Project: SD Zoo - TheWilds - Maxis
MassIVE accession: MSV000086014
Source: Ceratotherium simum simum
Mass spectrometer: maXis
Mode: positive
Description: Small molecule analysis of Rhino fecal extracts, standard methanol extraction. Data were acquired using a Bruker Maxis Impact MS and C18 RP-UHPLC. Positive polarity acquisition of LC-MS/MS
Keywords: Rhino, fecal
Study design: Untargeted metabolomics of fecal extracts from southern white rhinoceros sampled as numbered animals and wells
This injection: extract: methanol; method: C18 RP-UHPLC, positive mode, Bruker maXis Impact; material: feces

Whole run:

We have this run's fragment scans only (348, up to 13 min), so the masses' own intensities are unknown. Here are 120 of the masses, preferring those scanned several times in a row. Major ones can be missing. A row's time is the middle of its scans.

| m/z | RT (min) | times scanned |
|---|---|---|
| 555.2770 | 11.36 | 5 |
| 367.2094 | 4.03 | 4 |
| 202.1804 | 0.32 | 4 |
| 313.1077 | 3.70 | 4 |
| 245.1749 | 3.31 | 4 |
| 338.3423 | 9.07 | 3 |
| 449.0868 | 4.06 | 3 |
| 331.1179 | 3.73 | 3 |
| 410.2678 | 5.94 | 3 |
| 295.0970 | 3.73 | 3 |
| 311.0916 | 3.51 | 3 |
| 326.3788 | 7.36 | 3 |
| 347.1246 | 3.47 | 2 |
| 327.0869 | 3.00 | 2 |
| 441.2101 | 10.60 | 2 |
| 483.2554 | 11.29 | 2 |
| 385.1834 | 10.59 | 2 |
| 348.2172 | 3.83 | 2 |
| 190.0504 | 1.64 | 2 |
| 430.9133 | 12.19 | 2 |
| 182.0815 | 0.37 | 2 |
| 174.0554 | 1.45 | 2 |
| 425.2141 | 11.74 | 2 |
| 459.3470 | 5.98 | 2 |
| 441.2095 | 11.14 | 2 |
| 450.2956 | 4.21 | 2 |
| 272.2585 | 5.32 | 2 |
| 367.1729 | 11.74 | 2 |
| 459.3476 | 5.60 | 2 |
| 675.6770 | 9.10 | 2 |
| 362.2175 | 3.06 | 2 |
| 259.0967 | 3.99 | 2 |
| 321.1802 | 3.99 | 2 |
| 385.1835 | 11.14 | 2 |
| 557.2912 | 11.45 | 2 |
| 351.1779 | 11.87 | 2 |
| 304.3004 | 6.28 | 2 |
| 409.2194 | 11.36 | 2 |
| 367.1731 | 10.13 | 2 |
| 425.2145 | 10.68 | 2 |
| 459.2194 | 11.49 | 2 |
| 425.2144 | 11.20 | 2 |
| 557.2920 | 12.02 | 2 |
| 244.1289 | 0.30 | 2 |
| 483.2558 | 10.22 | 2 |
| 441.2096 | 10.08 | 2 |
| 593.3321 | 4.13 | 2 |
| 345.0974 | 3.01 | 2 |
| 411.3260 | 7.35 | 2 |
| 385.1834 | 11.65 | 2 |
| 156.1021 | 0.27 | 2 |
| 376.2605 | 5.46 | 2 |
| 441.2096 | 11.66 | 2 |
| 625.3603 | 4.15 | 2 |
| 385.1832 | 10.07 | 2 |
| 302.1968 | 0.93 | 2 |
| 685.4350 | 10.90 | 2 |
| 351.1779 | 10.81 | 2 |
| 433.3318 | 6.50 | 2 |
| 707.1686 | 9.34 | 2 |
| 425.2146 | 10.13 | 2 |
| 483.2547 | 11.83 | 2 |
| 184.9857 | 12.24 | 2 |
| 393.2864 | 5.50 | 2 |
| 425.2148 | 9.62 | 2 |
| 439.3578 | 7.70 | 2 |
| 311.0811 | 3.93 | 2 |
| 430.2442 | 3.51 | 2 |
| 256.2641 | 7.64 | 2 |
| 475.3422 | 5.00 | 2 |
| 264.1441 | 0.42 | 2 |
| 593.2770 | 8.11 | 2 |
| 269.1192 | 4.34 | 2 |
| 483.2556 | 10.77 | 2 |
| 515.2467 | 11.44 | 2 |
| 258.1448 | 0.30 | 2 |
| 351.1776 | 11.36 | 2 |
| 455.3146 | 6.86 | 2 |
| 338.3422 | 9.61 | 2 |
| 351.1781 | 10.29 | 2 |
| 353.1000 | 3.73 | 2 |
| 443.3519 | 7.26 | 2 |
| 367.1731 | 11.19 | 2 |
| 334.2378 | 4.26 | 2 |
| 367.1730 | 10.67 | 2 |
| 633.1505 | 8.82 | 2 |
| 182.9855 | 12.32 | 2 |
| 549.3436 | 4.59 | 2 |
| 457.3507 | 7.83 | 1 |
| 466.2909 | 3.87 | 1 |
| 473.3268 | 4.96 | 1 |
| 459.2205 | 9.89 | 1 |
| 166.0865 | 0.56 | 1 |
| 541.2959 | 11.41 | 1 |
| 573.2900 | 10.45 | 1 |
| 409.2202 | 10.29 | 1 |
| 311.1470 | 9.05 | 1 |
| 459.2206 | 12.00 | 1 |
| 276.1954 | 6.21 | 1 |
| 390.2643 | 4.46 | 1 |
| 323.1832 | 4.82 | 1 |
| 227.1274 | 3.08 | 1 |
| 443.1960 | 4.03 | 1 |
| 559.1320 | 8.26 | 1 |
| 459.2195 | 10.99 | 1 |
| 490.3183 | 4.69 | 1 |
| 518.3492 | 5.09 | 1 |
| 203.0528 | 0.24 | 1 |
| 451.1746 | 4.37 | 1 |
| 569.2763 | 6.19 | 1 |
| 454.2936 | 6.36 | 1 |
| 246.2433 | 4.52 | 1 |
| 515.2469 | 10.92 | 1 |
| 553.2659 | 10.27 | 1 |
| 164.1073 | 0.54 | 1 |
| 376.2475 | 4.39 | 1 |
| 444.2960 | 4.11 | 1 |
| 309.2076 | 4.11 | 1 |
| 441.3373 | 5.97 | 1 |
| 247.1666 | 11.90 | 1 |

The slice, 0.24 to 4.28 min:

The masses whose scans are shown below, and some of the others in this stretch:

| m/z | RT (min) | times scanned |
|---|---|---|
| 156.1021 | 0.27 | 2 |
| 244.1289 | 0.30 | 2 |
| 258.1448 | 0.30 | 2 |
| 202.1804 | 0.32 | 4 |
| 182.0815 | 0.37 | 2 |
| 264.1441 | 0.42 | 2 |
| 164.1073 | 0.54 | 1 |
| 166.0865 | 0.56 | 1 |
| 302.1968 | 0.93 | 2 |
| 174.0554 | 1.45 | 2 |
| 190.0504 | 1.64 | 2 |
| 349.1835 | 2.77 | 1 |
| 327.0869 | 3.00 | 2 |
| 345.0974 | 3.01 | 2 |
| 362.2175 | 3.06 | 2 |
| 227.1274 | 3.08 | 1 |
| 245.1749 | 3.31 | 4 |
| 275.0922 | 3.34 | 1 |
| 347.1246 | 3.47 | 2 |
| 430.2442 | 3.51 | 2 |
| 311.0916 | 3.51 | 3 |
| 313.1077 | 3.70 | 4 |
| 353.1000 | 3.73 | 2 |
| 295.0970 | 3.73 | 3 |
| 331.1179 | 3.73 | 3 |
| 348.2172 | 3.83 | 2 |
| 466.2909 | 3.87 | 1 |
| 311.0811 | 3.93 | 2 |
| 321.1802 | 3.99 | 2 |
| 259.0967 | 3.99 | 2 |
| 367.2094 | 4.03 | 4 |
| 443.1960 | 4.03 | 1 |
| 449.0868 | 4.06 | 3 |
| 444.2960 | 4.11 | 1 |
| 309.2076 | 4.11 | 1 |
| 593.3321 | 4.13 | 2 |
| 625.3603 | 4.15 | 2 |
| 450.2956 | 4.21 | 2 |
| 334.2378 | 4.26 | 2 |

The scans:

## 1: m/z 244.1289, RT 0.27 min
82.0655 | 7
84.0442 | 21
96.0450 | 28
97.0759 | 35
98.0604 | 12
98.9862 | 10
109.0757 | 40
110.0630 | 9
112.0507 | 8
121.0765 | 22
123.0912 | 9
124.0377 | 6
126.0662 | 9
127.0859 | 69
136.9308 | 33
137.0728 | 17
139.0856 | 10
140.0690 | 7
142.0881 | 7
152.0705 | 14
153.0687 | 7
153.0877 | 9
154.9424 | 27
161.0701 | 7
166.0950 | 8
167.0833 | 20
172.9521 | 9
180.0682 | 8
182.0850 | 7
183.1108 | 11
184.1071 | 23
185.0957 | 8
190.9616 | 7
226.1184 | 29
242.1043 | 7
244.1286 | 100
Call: Mass differences fit H2O to 226.1184, C2H4O2 to 184.1071. Small ions: 126.0662 C5H8N3O+, 123.0912 C7H11N2+, 121.0765 C7H9N2+, 112.0507 C4H6N3O+, 109.0757 C6H9N2+, 98.0604 C5H8NO+, 97.0759 C5H9N2+, 96.0450 C5H6NO+, 84.0442 C4H6NO+, 82.0655 C5H8N+. Commonly read as 84.0442 (glutamate or glutamine fragment), though other structures fit.

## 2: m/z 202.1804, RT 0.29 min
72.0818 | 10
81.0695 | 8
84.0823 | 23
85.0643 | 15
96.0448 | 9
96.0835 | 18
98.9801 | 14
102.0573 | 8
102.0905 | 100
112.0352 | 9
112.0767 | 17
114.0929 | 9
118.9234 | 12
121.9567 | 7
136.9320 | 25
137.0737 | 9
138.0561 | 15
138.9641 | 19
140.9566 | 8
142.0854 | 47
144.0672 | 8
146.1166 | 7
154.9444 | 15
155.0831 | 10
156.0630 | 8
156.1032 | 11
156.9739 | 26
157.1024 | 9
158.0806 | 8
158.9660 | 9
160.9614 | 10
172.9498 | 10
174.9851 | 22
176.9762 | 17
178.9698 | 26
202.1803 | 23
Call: Tentative composition C11H24NO2+. Some main peaks are unassigned, so the spectrum may be mixed.

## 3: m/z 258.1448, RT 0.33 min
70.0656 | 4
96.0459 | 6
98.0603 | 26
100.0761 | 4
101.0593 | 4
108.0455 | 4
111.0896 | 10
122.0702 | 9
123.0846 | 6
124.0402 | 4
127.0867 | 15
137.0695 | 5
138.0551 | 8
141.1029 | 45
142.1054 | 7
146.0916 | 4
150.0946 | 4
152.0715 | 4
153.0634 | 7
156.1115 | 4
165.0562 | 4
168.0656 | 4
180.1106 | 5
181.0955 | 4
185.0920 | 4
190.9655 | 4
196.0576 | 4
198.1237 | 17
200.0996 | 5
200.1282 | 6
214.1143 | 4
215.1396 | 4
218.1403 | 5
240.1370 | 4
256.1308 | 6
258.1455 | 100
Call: Tentative composition C11H20N3O4+. (p = 0.60).
Peaks: 70.0656 C4H8N+; 98.0603 C5H8NO+; 100.0761 C5H10NO+; 101.0593 C5H9O2+; 108.0455 C6H6NO+; 124.0402 C6H6NO2+; 127.0867 C6H11N2O+; 138.0551 C7H8NO2+; 141.1029 C7H13N2O+; 152.0715 C8H10NO2+; 168.0656 C8H10NO3+ loss of C3H10N2O; 185.0920 C8H13N2O3+ loss of C3H7NO; 198.1237 C9H16N3O2+ loss of C2H4O2; 200.1282 C10H18NO3+ loss of CH2N2O; 215.1396 C10H19N2O3+ loss of HNCO; 258.1455 C11H20N3O4+ precursor
Possible structures for C11H19N3O4 [M+H]+ (probability): Ala-Pro-Ala, CC(N)C(=O)N1CCCC1C(=O)NC(C)C(=O)O: 0.10; none of these: 0.90

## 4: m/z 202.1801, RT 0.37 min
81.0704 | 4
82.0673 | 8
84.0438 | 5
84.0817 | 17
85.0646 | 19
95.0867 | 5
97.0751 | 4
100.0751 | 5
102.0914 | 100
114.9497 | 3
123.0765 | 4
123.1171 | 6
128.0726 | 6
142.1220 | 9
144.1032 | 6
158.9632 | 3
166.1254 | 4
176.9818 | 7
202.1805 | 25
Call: [M+H]+ of C11H23NO2, probably 4-Hydroxy-1-(2-hydroxyethyl)-2,2,6,6-tetramethylpiperidine, CC1(C)CC(O)CC(C)(C)N1CCO. (p = 0.75).
Peaks: 84.0438 C4H6NO+; 84.0817 C5H10N+ tetrahydropyridinium (piperidine type); 85.0646 C5H9O+; 100.0751 C5H10NO+; 102.0914 C5H12NO+; 123.1171 C9H15+; 142.1220 C8H16NO+ loss of C3H8O; 202.1805 C11H24NO2+ precursor
Possible structures for C11H23NO2 [M+H]+ (probability): 4-Hydroxy-1-(2-hydroxyethyl)-2,2,6,6-tetramethylpiperidine, CC1(C)CC(O)CC(C)(C)N1CCO: 0.75; 1-hydroxy-2,2,6-trimethyl-6-propylpiperidin-4-ol, CCCC1(C)CC(O)CC(C)(C)N1O: 0.03; none of these: 0.22

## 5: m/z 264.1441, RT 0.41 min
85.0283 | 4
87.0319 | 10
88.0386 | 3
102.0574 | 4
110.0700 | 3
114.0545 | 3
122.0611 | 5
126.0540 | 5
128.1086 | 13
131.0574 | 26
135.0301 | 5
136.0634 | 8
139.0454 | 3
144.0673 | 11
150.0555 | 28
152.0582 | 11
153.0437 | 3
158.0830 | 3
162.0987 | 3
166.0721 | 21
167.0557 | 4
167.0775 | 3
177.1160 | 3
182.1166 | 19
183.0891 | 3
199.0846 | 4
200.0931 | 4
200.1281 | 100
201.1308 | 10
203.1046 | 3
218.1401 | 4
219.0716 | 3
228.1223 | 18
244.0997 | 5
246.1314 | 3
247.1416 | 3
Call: Ion C11H22NO6+, likely [M+H]+ of C11H21NO6; structure open. A better scan would help confirm this. (p = 0.92).
Peaks: 122.0611 C7H8NO+; 135.0301 C4H7O5+; 150.0555 C8H8NO2+; 166.0721 C5H12NO5+ loss of C6H10O; 167.0557 C5H11O6+ loss of C6H11N; 200.0931 C9H14NO4+; 200.1281 C10H18NO3+ loss of CH2O2 + H2O
Possible structures for C11H21NO6 [M+H]+ (probability): CC(C)CC(NCC(=O)C(O)C(O)CO)C(=O)O: 0.17; CC(C)CC(NCC1(O)OCC(O)C1O)C(=O)O (in silico): 0.15; none of these: 0.68

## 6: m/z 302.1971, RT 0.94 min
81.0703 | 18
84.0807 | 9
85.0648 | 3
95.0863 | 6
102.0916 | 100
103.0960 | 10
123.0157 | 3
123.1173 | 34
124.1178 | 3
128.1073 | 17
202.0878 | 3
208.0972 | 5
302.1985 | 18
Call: Tentatively CC1(C)CC(OC(=O)CCC(=O)O)CC(C)(C)N1CCO (C15H27NO5, [M+H]+). (p = 0.65).
Peaks: 81.0703 C6H9+; 84.0807 C5H10N+; 95.0863 C7H11+; 102.0916 C5H12NO+; 123.1173 C9H15+; 128.1073 C7H14NO+; 302.1985 C15H28NO5+ precursor
Possible structures for C15H27NO5 [M+H]+ (probability): CC1(C)CC(OC(=O)CCC(=O)O)CC(C)(C)N1CCO: 0.65; CC1(C)CC(O)CC(C)(C)N1CCOC(=O)CCC(=O)O: 0.05; CCON1C(C)(C)CC(OC(=O)CCC(=O)O)CC1(C)C: 0.04; CC(O)N1C(C)(C)CC(OC(=O)CCC(=O)O)CC1(C)C: 0.03; none of these: 0.23

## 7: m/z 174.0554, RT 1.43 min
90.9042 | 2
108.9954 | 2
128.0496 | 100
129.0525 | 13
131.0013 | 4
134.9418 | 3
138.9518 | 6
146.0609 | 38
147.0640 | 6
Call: Tentatively 2-quinolinecarboxylic acid, O=C(O)c1ccc2ccccc2n1 (C10H7NO2, [M+H]+). (p = 0.64).
Peaks: 128.0496 C9H6N+ loss of CH2O2; 146.0609 C9H8NO+ loss of CO
Possible structures for C10H7NO2 [M+H]+ (probability): 2-quinolinecarboxylic acid, O=C(O)c1ccc2ccccc2n1: 0.64; none of these: 0.36

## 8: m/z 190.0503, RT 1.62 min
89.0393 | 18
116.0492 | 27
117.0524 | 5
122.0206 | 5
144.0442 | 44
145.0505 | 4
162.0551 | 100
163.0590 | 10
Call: Tentatively Kynurenic acid, O=C(O)c1cc(=O)c2ccccc2[nH]1 or a related isomer (C10H7NO3, [M+H]+). (p = 0.53).
Peaks: 89.0393 C7H5+; 116.0492 C8H6N+ loss of C2H2O3; 144.0442 C9H6NO+ loss of CH2O2; 162.0551 C9H8NO2+ loss of CO
Possible structures for C10H7NO3 [M+H]+ (probability): Kynurenic acid, O=C(O)c1cc(=O)c2ccccc2[nH]1: 0.46; 8-hydroxy-2-quinolinecarboxylic acid, O=C(O)c1ccc2cccc(O)c2n1: 0.05; none of these: 0.49

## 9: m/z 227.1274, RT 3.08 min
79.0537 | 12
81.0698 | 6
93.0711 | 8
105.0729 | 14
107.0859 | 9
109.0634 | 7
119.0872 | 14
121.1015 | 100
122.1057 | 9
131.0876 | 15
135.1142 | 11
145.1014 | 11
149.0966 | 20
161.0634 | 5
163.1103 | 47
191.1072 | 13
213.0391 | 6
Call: Tentatively 12-hydroxyjasmonic acid, O=C(O)CC1CCC(=O)C1CC=CCCO or a related isomer (C12H18O4, [M+H]+). A better scan would help confirm this. (p = 0.56).
Peaks: 79.0537 C6H7+; 81.0698 C6H9+; 107.0859 C8H11+; 121.1015 C9H13+; 145.1014 C11H13+; 149.0966 C10H13O+ loss of C2H6O3; 191.1072 C12H15O2+ loss of 2 H2O
Possible structures for C12H18O4 [M+H]+ (probability): 12-hydroxyjasmonic acid, O=C(O)CC1CCC(=O)C1CC=CCCO: 0.39; 4'-hydroxyjasmonic acid, CC(O)C=CCC1C(=O)CCC1CC(=O)O: 0.05; none of these: 0.56

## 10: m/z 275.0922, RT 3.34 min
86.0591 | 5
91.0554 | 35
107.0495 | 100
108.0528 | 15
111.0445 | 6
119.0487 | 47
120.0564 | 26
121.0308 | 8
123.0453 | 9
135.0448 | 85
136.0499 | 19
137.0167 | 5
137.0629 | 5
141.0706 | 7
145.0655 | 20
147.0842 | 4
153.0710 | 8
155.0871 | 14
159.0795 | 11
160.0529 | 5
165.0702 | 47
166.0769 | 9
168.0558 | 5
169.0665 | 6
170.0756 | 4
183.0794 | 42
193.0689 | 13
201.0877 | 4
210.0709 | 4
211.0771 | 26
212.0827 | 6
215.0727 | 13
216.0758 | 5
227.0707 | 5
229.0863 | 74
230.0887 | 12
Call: Ion C15H15O5+, likely [M+H]+ of C15H14O5; structure open. A better scan would help confirm this. (p = 0.77).
Peaks: 107.0495 C7H7O+; 111.0445 C6H7O2+; 119.0487 C8H7O+; 120.0564 C8H8O+•; 135.0448 C8H7O2+; 141.0706 C11H9+; 145.0655 C10H9O+; 153.0710 C12H9+; 165.0702 C13H9+; 227.0707 C14H11O3+ loss of CH4O2; 229.0863 C14H13O3+ loss of CH2O2
Possible structures for C15H14O5 [M+H]+ (probability): Afzelechin, Oc1ccc(C2Oc3cc(O)cc(O)c3CC2O)cc1: 0.11; none of these: 0.89

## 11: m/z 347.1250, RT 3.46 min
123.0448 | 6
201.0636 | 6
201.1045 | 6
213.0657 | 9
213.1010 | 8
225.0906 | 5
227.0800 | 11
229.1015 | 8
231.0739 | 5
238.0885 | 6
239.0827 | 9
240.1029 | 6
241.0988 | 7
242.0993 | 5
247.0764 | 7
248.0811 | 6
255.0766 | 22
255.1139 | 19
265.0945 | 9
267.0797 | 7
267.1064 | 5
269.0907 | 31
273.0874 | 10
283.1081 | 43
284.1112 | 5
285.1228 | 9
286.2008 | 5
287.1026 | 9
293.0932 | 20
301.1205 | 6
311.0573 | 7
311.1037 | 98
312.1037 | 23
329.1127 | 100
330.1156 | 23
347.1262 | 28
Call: Ion C17H19N2O6+, likely [M+H]+ of C17H18N2O6; structure open. (p = 0.86).
Peaks: 213.0657 C12H9N2O2+; 225.0906 C15H13O2+; 227.0800 C10H13NO5+•; 239.0827 C14H11N2O2+; 240.1029 C15H14NO2+; 255.0766 C14H11N2O3+ loss of C3H8O3; 255.1139 C15H15N2O2+ loss of C2H4O4; 269.0907 C12H15NO6+•; 273.0874 C14H13N2O4+ loss of C3H6O2; 283.1081 C16H15N2O3+ loss of CH2O2 + H2O; 285.1228 C16H17N2O3+ loss of CH2O3; 287.1026 C15H15N2O4+ loss of C2H4O2; 293.0932 C17H13N2O3+ loss of 3 H2O; 311.1037 C17H15N2O4+ loss of 2 H2O; 329.1127 C17H17N2O5+ loss of H2O; 347.1262 C17H19N2O6+ precursor
Possible structures for C17H18N2O6 [M+H]+ (probability): O=Cc1cc(CCC(=O)O)c(Cc2[nH]c(C=O)cc2CCC(=O)O)[nH]1: 0.20; none of these: 0.80

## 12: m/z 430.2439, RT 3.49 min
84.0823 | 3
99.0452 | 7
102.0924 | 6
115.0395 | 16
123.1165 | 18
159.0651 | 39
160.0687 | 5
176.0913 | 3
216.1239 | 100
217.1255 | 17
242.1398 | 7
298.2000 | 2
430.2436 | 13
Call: [M+H]+ of C21H35NO8, probably COC(=O)CCC(=O)OCCN1C(C)(C)CC(OC(=O)CCC(=O)OC)CC1(C)C. (p = 0.78).
Peaks: 99.0452 C5H7O2+; 102.0924 C5H12NO+; 115.0395 C5H7O3+; 123.1165 C9H15+; 159.0651 C7H11O4+; 216.1239 C10H18NO4+; 242.1398 C12H20NO4+; 430.2436 C21H36NO8+ precursor
Possible structures for C21H35NO8 [M+H]+ (probability): COC(=O)CCC(=O)OCCN1C(C)(C)CC(OC(=O)CCC(=O)OC)CC1(C)C: 0.78; none of these: 0.22

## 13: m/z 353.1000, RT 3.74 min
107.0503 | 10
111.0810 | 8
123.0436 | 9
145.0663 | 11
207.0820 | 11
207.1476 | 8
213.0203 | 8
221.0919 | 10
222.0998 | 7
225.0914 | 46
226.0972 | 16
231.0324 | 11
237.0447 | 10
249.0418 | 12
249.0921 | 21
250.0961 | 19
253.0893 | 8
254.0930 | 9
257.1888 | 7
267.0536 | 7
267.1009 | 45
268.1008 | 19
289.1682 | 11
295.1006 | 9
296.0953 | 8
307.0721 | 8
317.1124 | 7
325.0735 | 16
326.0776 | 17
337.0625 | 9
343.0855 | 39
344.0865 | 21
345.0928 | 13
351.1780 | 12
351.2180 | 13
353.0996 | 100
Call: Tentative composition C18H18NaO6+. A better scan would help confirm this.

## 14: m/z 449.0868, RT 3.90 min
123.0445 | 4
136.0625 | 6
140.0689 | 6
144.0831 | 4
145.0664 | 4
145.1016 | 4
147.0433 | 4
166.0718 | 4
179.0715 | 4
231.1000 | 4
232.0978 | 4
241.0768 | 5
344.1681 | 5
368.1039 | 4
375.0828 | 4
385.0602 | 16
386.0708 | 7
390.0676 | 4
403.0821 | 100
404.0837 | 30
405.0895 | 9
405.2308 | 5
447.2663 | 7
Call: Tentative composition C24H17O9+. A better scan would help confirm this. (p = 0.77).
Peaks: 403.0821 C23H15O7+ loss of CH2O2

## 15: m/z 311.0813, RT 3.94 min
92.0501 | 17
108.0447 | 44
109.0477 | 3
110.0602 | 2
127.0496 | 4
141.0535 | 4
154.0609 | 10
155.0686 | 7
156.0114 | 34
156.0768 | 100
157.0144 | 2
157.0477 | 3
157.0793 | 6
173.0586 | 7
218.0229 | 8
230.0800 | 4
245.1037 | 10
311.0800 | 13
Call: [M+H]+ of C12H14N4O4S, probably Sulfadimethoxine, COc1cc(NS(=O)(=O)c2ccc(N)cc2)nc(OC)n1. (p = 0.79).
Peaks: 92.0501 C6H6N+; 108.0447 C6H6NO+; 127.0496 C5H7N2O2+; 154.0609 C6H8N3O2+; 156.0114 C6H6NO2S+; 156.0768 C6H10N3O2+; 218.0229 C6H8N3O4S+ loss of C6H7N; 245.1037 C12H13N4O2+ loss of H2O2S; 311.0800 C12H15N4O4S+ precursor
Possible structures for C12H14N4O4S [M+H]+ (probability): Sulfadimethoxine, COc1cc(NS(=O)(=O)c2ccc(N)cc2)nc(OC)n1: 0.79; sulphamoprine, COc1cc(OC)nc(NS(=O)(=O)c2ccc(N)cc2)n1: 0.09; Sulfadoxine, COc1ncnc(NS(=O)(=O)c2ccc(N)cc2)c1OC: 0.05; none of these: 0.07

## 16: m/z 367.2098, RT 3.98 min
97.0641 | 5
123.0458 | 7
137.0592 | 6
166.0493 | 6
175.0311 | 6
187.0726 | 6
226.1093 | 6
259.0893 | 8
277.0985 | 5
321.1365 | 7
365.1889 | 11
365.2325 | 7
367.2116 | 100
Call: Tentative composition C18H32NaO6+. A better scan would help confirm this.

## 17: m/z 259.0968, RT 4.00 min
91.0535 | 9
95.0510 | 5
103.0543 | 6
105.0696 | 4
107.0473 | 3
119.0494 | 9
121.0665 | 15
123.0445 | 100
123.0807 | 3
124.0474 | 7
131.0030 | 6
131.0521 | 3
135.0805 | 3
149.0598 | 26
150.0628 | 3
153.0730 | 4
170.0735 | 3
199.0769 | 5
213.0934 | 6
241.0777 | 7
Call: Tentative composition C15H15O4+. May be an in-source fragment. (p = 0.56).
Peaks: 91.0535 C7H7+; 103.0543 C8H7+; 105.0696 C8H9+; 119.0494 C8H7O+; 149.0598 C9H9O2+

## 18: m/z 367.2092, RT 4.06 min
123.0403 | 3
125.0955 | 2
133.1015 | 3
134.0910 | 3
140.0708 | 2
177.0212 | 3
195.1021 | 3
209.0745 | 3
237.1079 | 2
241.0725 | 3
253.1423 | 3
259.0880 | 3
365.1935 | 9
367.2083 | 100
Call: Tentative composition C18H32NaO6+. A better scan would help confirm this.

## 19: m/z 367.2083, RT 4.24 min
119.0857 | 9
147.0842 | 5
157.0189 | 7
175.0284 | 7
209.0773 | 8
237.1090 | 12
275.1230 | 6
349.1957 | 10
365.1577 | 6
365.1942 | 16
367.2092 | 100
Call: Tentative composition C18H32NaO6+. A better scan would help confirm this.

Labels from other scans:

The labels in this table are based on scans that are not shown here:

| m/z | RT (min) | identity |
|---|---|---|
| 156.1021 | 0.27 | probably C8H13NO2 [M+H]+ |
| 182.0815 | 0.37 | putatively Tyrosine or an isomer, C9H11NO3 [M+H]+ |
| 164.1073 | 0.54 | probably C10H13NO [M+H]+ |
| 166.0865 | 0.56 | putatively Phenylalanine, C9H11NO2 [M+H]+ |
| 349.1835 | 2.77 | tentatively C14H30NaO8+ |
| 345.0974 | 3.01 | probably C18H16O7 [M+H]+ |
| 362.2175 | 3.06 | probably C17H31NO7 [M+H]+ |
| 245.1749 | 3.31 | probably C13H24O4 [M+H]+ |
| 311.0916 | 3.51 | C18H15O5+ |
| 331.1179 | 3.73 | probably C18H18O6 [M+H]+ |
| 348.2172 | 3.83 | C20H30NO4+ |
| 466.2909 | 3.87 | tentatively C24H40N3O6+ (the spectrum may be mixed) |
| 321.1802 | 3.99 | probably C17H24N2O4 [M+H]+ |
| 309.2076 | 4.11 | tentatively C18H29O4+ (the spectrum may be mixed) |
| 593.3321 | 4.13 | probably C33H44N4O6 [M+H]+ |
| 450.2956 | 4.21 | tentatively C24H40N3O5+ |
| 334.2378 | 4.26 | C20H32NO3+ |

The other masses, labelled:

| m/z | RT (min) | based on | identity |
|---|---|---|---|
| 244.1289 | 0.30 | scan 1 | no label |
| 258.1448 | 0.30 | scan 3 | tentatively C11H20N3O4+ |
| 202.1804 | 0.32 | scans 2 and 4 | likely 4-Hydroxy-1-(2-hydroxyethyl)-2,2,6,6-tetramethylpiperidine, C11H23NO2 [M+H]+, usually a lab contaminant |
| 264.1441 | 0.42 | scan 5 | probably C11H21NO6 [M+H]+ |
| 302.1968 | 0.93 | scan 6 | tentatively CC1(C)CC(OC(=O)CCC(=O)O)CC(C)(C)N1CCO, C15H27NO5 [M+H]+, usually a lab contaminant |
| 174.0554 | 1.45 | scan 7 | tentatively 2-quinolinecarboxylic acid, C10H7NO2 [M+H]+ |
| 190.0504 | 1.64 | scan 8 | tentatively Kynurenic acid or an isomer, C10H7NO3 [M+H]+ |
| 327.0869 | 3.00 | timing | probably [M+H-H2O]+ of the molecule that gives 345.0974 (C18H16O7) |
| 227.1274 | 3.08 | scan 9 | tentatively 12-hydroxyjasmonic acid or an isomer, C12H18O4 [M+H]+ |
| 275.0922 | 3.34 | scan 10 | probably C15H14O5 [M+H]+ |
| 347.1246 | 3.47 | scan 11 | probably C17H18N2O6 [M+H]+ |
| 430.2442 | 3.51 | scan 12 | likely COC(=O)CCC(=O)OCCN1C(C)(C)CC(OC(=O)CCC(=O)OC)CC1(C)C, C21H35NO8 [M+H]+, usually a lab contaminant |
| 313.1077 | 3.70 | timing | probably [M+H-H2O]+ of the molecule that gives 331.1179 (C18H18O6) |
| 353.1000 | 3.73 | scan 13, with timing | probably [M+Na]+ of the molecule that gives 331.1179 (C18H18O6) |
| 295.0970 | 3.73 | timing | probably [M+H-2H2O]+ of the molecule that gives 331.1179 (C18H18O6) |
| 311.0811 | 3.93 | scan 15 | likely Sulfadimethoxine, C12H14N4O4S [M+H]+, often an added standard |
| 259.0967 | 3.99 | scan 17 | tentatively C15H15O4+ |
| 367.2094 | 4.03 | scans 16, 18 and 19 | tentatively C18H32NaO6+ |
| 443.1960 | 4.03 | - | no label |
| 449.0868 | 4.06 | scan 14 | tentatively C24H17O9+ |
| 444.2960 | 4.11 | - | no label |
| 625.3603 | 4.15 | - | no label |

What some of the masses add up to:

- At 3.01 min, 2 masses probably come from one molecule, C18H16O7: 345.0974 [M+H]+ and 327.0869 [M+H-H2O]+.
- At 3.73 min, 4 masses probably come from one molecule, C18H18O6: 331.1179 [M+H]+, 353.1000 [M+Na]+, 313.1077 [M+H-H2O]+ and 295.0970 [M+H-2H2O]+.